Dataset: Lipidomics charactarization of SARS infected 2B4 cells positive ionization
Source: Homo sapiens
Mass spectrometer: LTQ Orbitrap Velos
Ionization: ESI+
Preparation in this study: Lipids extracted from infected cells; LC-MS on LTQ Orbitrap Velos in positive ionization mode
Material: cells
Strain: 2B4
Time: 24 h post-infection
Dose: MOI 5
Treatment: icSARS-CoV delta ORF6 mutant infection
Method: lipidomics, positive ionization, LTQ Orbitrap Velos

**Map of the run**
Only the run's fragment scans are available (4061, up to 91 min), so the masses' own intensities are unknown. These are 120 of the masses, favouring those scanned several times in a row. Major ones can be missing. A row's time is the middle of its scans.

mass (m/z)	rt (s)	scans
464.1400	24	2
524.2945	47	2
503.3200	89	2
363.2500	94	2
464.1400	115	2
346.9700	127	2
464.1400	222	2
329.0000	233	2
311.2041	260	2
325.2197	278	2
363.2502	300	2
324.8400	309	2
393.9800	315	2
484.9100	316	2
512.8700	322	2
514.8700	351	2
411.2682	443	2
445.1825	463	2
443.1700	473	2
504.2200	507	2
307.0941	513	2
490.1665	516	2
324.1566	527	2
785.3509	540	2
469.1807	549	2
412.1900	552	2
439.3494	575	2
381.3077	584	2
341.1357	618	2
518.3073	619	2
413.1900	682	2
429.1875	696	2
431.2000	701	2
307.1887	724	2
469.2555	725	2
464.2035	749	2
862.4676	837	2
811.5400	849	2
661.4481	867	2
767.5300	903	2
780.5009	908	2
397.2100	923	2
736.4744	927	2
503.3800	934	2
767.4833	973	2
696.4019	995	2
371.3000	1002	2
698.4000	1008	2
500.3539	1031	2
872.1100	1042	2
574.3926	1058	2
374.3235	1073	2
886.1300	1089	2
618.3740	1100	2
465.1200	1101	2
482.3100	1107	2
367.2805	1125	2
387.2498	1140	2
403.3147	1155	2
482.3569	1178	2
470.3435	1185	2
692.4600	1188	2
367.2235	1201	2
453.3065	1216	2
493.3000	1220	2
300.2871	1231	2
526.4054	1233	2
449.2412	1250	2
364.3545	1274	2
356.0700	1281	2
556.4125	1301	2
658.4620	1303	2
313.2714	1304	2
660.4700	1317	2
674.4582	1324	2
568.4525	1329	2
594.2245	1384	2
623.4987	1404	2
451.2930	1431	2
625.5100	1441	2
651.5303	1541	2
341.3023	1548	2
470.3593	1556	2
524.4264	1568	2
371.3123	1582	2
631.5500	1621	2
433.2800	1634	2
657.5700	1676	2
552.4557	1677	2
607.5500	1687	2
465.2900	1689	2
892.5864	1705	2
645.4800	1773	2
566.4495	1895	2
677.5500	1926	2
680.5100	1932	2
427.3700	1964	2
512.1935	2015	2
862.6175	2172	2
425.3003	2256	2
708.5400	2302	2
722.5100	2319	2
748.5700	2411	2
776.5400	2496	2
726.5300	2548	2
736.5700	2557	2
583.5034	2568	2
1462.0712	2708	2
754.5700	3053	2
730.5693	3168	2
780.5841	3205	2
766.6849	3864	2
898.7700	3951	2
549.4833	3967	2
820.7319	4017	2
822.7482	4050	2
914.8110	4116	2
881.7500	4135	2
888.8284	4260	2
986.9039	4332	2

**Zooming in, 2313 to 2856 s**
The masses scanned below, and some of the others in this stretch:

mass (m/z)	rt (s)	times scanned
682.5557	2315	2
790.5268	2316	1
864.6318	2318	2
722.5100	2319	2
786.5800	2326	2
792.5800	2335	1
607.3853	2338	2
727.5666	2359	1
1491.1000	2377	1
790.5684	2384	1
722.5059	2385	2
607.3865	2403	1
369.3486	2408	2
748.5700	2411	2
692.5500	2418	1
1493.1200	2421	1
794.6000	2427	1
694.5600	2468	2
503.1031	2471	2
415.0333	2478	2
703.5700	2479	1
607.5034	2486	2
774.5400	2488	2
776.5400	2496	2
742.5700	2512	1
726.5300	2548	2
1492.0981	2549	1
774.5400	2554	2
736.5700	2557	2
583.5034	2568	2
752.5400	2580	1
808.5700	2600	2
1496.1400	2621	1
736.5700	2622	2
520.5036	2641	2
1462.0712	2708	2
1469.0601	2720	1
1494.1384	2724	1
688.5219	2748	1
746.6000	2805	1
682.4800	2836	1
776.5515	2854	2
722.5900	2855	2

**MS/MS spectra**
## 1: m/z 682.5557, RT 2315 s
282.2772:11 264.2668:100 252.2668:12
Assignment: Likely the lipid HexCer 34:1;O2 (C40H77NO8, [M+H-H2O]+).
Peaks: 252.2668: C17H34N+; 264.2668: C18H34N+; 282.2772: C18H36NO+

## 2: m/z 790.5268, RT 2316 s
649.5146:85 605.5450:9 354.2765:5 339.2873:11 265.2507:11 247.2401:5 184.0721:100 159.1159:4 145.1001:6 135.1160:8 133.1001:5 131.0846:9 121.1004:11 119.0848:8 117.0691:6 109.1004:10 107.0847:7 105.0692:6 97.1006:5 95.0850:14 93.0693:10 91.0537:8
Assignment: By mass alone: 145.1001 C11H13+, 135.1160 C10H15+, 133.1001 C10H13+, 131.0846 C10H11+, 121.1004 C9H13+, 119.0848 C9H11+, 117.0691 C9H9+, 109.1004 C8H13+, 107.0847 C8H11+, 105.0692 C8H9+, 97.1006 C7H13+, 95.0850 C7H11+, 93.0693 C7H9+, 91.0537 C7H7+. No confident formula. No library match.

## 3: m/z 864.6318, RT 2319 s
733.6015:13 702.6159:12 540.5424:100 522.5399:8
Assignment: Ion C46H90NO13+, likely [M+H]+ of C46H89NO13; structure open. Likely class: Sphingolipids. A better scan would help confirm this.

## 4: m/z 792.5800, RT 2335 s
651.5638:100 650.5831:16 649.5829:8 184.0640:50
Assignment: Ion formula probably C46H83NO7P+. A better scan would help confirm this.

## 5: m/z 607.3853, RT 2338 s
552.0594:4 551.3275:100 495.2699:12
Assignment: Ion formula probably C38H56O4P+. A better scan would help confirm this.

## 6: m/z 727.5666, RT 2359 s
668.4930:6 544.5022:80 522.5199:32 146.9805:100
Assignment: Ion C39H81N2NaO6P+, likely [M+Na]+ of C39H81N2O6P; structure open. Likely class: Sphingolipids. A better scan would help confirm this.
Peaks: 146.9805: C2H5NaO4P+; 522.5199: C34H68NO2+; 544.5022: C34H67NNaO2+; 668.4930: C36H72NNaO6P+

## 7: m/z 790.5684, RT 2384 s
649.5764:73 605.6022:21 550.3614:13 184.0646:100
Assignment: Ion formula probably C46H81NO7P+. A better scan would help confirm this.

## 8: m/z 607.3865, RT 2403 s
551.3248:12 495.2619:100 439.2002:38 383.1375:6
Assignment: Ion C38H56O4P+, likely [M+H]+ of C38H55O4P; structure open. Likely class: Organic phosphoric acids and derivatives.
Chance of each structure for C38H55O4P [M+H]+: CC(C)(C)c1ccc(OP(=O)(Oc2ccc(C(C)(C)C)cc2C(C)(C)C)Oc2ccc(C(C)(C)C)cc2C(C)(C)C)cc1 (in silico), p=0.16; (2-tert-butylphenyl) bis(2,4-ditert-butylphenyl) phosphate, CC(C)(C)c1ccc(OP(=O)(Oc2ccccc2C(C)(C)C)Oc2ccc(C(C)(C)C)cc2C(C)(C)C)c(C(C)(C)C)c1, p=0.04; not listed, p=0.80
Peaks: 383.1375: C22H24O4P+; 439.2002: C26H32O4P+; 495.2619: C30H40O4P+; 551.3248: C34H48O4P+

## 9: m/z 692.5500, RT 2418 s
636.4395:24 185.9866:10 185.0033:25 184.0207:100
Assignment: Ion formula probably C38H79NO7P+. A better scan would help confirm this. Some main peaks are unassigned, so the spectrum may be mixed.

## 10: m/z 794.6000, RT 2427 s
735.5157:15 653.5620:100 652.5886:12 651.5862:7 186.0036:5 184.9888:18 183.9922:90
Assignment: Ion formula probably C46H85NO7P+. A better scan would help confirm this.

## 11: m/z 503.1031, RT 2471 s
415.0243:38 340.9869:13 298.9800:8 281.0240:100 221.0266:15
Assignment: Likely siloxane background ion. A better scan would help confirm this.

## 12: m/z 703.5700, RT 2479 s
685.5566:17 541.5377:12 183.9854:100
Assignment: Ion formula probably C39H80N2O6P+. Some main peaks are unassigned, so the spectrum may be mixed.

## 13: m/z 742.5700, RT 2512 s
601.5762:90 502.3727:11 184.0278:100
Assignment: Ion formula probably C42H81NO7P+. A better scan would help confirm this.
Peaks: 184.0278: C8H9O3P+•; 601.5762: C40H75NO2+•

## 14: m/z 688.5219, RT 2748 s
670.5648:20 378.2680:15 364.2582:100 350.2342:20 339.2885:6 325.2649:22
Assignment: Ion C38H75NO7P+, likely [M+H]+ of C38H74NO7P; structure open. Likely class: Glycerophospholipids. A better scan would help confirm this.
Peaks: 364.2582: C18H39NO4P+

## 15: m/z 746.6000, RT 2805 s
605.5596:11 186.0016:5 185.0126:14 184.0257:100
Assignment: Ion formula probably C42H85NO7P+. A better scan would help confirm this.

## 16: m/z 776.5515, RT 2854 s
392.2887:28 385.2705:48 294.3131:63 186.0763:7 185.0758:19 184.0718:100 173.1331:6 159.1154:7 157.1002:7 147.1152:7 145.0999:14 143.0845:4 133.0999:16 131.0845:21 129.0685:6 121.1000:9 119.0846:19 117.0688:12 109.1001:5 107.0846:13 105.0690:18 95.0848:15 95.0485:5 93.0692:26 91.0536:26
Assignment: Ion formula C45H79NO7P+; adduct and structure open. Likely class: Glycerophospholipids.
Peaks: 91.0536: C7H7+; 93.0692: C7H9+; 95.0485: C6H7O+; 95.0848: C7H11+; 105.0690: C8H9+; 107.0846: C8H11+; 109.1001: C8H13+; 117.0688: C9H9+; 119.0846: C9H11+; 121.1000: C9H13+; 129.0685: C10H9+; 131.0845: C10H11+; 133.0999: C10H13+; 143.0845: C11H11+; 145.0999: C11H13+; 147.1152: C11H15+; 157.1002: C12H13+; 159.1154: C12H15+; 184.0718: C5H15NO4P+; 294.3131: C20H40N+; 385.2705: C25H37O3+; 392.2887: C20H43NO4P+

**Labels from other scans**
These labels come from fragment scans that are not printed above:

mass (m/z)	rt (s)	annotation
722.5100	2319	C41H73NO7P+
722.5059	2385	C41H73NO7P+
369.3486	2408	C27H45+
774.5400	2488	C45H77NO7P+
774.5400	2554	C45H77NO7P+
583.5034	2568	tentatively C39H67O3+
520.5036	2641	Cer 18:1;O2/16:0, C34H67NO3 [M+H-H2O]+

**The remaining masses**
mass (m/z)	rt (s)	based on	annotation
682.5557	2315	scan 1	likely HexCer 34:1;O2, C40H77NO8 [M+H-H2O]+
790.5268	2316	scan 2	no label
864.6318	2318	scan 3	probably C46H89NO13 [M+H]+
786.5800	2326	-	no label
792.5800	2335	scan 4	tentatively C46H83NO7P+
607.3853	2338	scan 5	tentatively C38H56O4P+
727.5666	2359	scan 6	probably C39H81N2O6P [M+Na]+
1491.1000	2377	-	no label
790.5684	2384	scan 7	tentatively C46H81NO7P+
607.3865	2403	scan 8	probably C38H55O4P [M+H]+
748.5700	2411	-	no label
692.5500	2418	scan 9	tentatively C38H79NO7P+ (the spectrum may be mixed)
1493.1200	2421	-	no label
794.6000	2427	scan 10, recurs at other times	tentatively C46H85NO7P+ (perhaps background, or a peak's tail)
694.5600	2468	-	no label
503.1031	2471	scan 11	probably a siloxane background ion
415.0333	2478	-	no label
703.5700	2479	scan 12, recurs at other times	tentatively C39H80N2O6P+ (the spectrum may be mixed) (perhaps background, or a peak's tail)
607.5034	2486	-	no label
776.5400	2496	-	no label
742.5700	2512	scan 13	tentatively C42H81NO7P+
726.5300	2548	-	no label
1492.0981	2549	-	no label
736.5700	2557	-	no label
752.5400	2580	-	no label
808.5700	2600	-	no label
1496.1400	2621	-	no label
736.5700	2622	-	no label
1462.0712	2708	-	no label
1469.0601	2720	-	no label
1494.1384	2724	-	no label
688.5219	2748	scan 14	probably C38H74NO7P [M+H]+
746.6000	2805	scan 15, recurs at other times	tentatively C42H85NO7P+ (perhaps background, or a peak's tail)
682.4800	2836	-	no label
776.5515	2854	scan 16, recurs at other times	C45H79NO7P+ (perhaps background, or a peak's tail)
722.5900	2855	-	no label